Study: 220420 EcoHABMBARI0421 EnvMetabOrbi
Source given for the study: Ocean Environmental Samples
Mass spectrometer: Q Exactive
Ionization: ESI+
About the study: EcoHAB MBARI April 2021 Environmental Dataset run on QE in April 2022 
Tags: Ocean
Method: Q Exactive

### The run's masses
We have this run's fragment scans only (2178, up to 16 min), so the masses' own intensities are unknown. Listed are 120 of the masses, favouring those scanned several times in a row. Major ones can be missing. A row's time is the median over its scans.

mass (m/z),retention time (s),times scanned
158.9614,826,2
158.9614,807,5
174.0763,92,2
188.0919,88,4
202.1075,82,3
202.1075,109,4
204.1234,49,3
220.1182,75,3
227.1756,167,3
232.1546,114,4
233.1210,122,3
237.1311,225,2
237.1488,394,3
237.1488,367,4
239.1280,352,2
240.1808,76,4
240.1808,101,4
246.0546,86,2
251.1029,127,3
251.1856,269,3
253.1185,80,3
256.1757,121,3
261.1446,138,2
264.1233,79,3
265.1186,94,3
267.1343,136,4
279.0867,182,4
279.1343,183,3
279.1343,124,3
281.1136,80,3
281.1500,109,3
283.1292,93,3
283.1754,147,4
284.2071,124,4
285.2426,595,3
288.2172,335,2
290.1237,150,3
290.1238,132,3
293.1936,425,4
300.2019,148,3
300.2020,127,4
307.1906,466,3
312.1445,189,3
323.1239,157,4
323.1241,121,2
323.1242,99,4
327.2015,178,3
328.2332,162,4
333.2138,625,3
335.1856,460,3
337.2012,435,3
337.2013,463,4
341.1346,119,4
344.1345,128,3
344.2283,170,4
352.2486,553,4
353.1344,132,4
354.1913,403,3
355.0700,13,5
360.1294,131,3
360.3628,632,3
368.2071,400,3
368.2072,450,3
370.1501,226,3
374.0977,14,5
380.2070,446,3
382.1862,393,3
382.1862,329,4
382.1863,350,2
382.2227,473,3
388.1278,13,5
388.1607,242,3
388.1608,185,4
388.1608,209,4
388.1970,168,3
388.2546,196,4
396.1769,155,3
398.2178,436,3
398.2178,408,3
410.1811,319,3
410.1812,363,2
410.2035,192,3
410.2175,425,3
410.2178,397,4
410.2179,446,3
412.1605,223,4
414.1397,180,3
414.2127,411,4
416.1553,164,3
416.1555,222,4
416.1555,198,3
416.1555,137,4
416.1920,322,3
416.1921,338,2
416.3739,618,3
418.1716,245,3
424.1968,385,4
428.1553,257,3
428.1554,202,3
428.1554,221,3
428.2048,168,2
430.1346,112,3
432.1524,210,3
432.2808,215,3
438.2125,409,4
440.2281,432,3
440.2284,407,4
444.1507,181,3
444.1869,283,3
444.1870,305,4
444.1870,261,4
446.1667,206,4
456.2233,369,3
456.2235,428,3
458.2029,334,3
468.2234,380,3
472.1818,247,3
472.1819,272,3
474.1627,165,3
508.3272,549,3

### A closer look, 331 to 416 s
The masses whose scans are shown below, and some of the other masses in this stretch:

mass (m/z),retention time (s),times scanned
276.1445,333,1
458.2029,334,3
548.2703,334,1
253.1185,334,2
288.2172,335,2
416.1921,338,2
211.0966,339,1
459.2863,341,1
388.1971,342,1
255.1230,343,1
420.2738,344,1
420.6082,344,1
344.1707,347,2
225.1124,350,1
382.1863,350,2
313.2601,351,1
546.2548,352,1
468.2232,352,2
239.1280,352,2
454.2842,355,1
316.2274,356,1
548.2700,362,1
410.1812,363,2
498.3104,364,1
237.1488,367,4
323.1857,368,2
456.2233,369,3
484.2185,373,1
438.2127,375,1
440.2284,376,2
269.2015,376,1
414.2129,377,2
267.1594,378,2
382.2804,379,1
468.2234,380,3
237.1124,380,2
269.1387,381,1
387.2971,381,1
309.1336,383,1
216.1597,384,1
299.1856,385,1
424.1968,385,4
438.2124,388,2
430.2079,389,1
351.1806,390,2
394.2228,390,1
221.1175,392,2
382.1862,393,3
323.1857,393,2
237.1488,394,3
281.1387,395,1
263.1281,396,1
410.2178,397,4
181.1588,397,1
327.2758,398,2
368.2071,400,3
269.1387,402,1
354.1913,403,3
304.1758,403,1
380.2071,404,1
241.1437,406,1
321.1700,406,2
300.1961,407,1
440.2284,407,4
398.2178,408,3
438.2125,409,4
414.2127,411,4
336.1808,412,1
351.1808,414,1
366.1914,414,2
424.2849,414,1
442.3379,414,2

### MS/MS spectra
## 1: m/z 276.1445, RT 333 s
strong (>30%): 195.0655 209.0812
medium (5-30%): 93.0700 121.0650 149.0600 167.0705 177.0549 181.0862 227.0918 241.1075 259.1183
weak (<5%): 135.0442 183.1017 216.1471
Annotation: C12H22NO6+; most likely C12H18O6 as [M+NH4]+. No structure assigned.

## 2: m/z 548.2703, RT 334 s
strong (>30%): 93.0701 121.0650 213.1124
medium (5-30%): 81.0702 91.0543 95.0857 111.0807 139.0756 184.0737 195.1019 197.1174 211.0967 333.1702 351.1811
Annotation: C25H42NO12+; most likely C25H38O12 as [M+NH4]+. No structure assigned.

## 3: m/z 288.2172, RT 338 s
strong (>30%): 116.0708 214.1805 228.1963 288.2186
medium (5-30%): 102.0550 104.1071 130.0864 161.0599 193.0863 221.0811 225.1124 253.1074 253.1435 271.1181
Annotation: Composition C15H30NO4+; not identified further. A better scan would help confirm this.

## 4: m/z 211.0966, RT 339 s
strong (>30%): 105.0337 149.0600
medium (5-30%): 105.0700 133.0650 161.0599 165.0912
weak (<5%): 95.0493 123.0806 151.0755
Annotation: Composition C11H15O4+; not identified further. Likely class: Benzene and substituted derivatives.

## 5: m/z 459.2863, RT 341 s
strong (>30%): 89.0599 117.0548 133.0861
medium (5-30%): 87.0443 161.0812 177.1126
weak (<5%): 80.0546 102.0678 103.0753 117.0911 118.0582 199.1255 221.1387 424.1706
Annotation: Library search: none. Ranked ion formulas (unconfirmed): C24H44O6P+, score 0.18. Low-mass fragments fit 161.0812 C7H13O4+, 133.0861 C6H13O3+, 117.0548 C5H9O3+, 89.0599 C4H9O2+, 87.0443 C4H7O2+. Commonly read as 133.0861 (polyethylene glycol unit), 89.0599 (polyethylene glycol unit), though other structures fit.

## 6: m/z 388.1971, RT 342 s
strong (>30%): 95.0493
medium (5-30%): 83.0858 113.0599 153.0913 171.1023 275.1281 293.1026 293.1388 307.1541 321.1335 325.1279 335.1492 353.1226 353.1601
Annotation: C18H30NO8+; most likely C18H26O8 as [M+NH4]+. No structure assigned.

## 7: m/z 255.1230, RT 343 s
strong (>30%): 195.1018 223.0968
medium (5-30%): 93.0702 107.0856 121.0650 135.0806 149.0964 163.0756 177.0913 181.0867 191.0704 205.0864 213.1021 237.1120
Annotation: C13H19O5+; most likely C13H18O5 as [M+H]+. No structure assigned.

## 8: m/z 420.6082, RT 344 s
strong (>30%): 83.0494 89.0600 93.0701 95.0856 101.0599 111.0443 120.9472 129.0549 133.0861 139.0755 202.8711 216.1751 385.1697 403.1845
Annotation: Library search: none. Formula: undetermined. Low-mass fragments fit 139.0755 C8H11O2+, 129.0549 C6H9O3+, 111.0443 C6H7O2+, 93.0701 C7H9+, 89.0600 C4H9O2+. Commonly read as 89.0600 (polyethylene glycol unit), though other structures fit.

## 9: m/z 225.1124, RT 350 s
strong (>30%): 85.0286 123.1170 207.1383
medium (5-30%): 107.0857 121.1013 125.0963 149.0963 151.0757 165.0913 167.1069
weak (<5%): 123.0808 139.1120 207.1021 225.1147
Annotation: Composition C12H17O4+; not identified further.

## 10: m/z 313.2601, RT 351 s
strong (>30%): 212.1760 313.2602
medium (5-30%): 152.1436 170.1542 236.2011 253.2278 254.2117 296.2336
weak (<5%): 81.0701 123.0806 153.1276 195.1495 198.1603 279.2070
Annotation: C16H33N4O2+; most likely C16H32N4O2 as [M+H]+. No structure assigned.

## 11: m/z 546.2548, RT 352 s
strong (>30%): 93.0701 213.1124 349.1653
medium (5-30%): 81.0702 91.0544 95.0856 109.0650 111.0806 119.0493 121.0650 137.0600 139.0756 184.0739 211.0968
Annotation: C25H40NO12+; most likely C25H36O12 as [M+NH4]+. No structure assigned.

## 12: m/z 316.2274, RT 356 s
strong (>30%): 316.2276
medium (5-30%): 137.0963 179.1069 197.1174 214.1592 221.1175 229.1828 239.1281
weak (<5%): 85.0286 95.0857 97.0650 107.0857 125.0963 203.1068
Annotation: Tentative composition C20H30NO2+.

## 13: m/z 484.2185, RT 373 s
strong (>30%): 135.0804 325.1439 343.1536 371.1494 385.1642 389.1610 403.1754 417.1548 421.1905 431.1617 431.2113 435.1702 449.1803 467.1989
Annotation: C23H34NO10+; most likely C23H30O10 as [M+NH4]+. No structure assigned.

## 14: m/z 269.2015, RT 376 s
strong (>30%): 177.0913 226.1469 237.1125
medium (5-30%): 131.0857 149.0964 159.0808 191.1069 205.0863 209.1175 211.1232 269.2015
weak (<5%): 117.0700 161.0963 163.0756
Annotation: C18H25N2+; most likely C18H24N2 as [M+H]+. No structure assigned. Much of the strong signal is not assigned to this ion.

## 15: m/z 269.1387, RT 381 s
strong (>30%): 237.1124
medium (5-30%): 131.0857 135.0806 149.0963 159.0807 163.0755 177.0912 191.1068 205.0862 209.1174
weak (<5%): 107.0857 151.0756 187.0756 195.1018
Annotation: Composition C14H21O5+; not identified further.

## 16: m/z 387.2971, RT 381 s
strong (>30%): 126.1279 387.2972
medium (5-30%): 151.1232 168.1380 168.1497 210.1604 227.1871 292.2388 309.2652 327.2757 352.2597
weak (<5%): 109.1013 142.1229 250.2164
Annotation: Formula only (level 4): C19H38N4O4, [M+H]+.

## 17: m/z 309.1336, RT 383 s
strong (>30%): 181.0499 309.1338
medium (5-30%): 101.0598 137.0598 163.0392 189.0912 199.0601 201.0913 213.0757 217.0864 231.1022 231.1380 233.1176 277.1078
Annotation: Composition C16H21O6+; not identified further.

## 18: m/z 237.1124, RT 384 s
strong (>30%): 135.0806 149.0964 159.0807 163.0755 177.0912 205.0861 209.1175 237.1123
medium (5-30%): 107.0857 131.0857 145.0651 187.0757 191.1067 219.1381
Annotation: Composition C13H17O4+; not identified further.

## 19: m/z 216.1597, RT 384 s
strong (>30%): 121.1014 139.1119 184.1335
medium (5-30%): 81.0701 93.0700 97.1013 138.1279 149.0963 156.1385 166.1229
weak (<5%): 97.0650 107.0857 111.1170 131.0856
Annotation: C11H22NO3+; most likely C11H21NO3 as [M+H]+. No structure assigned. Likely class: Fatty Acyls.

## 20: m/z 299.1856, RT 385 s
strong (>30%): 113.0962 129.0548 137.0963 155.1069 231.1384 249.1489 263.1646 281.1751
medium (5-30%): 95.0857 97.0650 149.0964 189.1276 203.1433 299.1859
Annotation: Composition C16H27O5+; not identified further.

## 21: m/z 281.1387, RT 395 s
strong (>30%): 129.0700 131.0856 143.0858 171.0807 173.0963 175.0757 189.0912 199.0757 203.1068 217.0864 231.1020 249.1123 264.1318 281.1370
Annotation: C15H21O5+; most likely C15H20O5 as [M+H]+. No structure assigned.

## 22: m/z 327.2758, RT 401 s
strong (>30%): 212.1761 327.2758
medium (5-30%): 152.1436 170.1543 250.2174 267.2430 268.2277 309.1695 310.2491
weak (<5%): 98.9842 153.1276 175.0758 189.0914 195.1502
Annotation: C17H35N4O2+; most likely C17H34N4O2 as [M+H]+. No structure assigned.

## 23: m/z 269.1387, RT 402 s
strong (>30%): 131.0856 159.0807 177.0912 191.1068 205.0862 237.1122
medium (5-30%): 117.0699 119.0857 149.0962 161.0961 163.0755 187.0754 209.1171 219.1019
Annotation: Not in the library, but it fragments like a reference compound (COC(=O)C1=CC(O)C23OOC1CC2(C)CCC3C(C)C) offset by -28.0313 = -C2H4. Ion C14H21O5+, neutral C14H20O5. Treat the relationship as a lead only.

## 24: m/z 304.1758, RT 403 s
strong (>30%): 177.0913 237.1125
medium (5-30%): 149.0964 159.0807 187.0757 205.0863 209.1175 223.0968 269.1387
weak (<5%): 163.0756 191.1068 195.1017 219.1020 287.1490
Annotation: C14H26NO6+; most likely C14H22O6 as [M+NH4]+. No structure assigned.

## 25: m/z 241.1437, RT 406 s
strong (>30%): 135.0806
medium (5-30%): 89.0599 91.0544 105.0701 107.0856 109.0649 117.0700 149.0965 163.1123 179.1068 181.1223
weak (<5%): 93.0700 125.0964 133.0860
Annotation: Tentatively 2-[2-[2-(3-methylphenoxy)ethoxy]ethoxy]ethanol, Cc1cccc(OCCOCCOCCO)c1 or a related isomer (C13H20O4, [M+H]+). Likely class: Phenol ethers.
Possible structures for C13H20O4 [M+H]+ (probability):
  2-[2-[2-(3-methylphenoxy)ethoxy]ethoxy]ethanol, Cc1cccc(OCCOCCOCCO)c1 0.09
  2-[2-[2-(4-methylphenoxy)ethoxy]ethoxy]ethanol, Cc1ccc(OCCOCCOCCO)cc1 0.08
  none of these 0.83

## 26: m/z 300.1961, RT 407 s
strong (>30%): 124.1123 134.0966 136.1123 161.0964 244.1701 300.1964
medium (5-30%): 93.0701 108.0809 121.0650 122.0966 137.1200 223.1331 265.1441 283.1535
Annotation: Composition C19H26NO2+; not identified further.

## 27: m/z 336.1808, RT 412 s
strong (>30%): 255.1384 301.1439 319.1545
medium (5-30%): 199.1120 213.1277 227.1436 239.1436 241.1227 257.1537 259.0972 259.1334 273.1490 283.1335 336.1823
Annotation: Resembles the [M+NH4]+ spectrum of Psilostachyin B (C=C1C(=O)OC2C1CCC(C)=C1CCC(=O)OC12C, m/z 280.1543); the precursor differs by +C3H4O. Ion C18H26NO5+, neutral C18H22O5. Treat the relationship as a lead only.

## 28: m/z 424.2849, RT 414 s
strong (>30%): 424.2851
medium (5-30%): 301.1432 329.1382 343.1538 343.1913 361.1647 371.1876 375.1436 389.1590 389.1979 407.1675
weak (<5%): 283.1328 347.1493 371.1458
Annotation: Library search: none. Formula: undetermined.

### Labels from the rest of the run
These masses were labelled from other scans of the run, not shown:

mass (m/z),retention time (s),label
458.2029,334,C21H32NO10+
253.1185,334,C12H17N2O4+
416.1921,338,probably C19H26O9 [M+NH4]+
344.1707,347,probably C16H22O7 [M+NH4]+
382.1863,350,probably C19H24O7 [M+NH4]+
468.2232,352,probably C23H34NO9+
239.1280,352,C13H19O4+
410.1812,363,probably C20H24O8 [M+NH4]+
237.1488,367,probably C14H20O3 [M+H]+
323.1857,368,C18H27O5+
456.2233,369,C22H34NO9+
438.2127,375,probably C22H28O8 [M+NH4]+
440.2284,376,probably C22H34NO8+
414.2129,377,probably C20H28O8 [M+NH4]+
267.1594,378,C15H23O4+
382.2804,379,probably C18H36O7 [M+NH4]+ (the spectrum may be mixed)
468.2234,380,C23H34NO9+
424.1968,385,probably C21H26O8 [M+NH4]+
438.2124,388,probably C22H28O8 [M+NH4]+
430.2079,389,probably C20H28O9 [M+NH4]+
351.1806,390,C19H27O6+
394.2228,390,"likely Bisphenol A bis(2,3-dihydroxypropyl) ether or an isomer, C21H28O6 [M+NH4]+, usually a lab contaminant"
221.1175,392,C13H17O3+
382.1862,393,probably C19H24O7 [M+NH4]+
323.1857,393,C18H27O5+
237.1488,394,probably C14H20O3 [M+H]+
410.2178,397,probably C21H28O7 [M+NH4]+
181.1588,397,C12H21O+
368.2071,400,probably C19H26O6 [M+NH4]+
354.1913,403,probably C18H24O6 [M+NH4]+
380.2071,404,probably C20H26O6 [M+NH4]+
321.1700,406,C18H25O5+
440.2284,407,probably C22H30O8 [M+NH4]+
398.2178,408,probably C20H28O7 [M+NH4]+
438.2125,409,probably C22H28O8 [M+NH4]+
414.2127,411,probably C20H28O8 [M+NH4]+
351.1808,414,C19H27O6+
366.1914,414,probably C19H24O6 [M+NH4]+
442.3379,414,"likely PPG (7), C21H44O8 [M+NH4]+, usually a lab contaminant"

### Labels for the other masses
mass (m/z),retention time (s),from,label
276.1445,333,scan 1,probably C12H18O6 [M+NH4]+
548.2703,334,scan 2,probably C25H38O12 [M+NH4]+
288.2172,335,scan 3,probably C15H30NO4+
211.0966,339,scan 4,C11H15O4+
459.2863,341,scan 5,no label
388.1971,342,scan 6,probably C18H26O8 [M+NH4]+
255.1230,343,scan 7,probably C13H18O5 [M+H]+
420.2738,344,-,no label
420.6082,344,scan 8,no label
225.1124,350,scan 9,C12H17O4+
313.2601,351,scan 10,probably C16H32N4O2 [M+H]+
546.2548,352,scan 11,probably C25H36O12 [M+NH4]+
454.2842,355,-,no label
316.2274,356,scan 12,tentatively C20H30NO2+
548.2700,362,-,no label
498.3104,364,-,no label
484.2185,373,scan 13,probably C23H30O10 [M+NH4]+
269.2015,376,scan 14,probably C18H24N2 [M+H]+ (the spectrum may be mixed)
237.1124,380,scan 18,C13H17O4+
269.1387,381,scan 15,C14H21O5+
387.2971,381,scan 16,probably C19H38N4O4 [M+H]+
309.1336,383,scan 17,C16H21O6+
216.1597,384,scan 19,probably C11H21NO3 [M+H]+
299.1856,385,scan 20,C16H27O5+
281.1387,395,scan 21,probably C15H20O5 [M+H]+
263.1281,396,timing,probably [M+H-H2O]+ of the molecule that gives 281.1387 (C15H20O5)
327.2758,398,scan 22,probably C17H34N4O2 [M+H]+
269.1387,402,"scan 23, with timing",probably [M+H-H2O]+ of the molecule that gives 304.1758 (C14H22O6)
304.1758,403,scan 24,probably C14H22O6 [M+NH4]+
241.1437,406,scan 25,"tentatively 2-[2-[2-(3-methylphenoxy)ethoxy]ethoxy]ethanol or an isomer, C13H20O4 [M+H]+, usually a lab contaminant"
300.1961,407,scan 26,C19H26NO2+
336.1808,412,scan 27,probably C18H22O5 [M+NH4]+
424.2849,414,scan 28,no label

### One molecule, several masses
- At 395 s, 2 masses probably come from one molecule, C15H20O5: 281.1387 [M+H]+ and 263.1281 [M+H-H2O]+.
- At 403 s, 2 masses probably come from one molecule, C14H22O6: 304.1758 [M+NH4]+ and 269.1387 [M+H-H2O]+.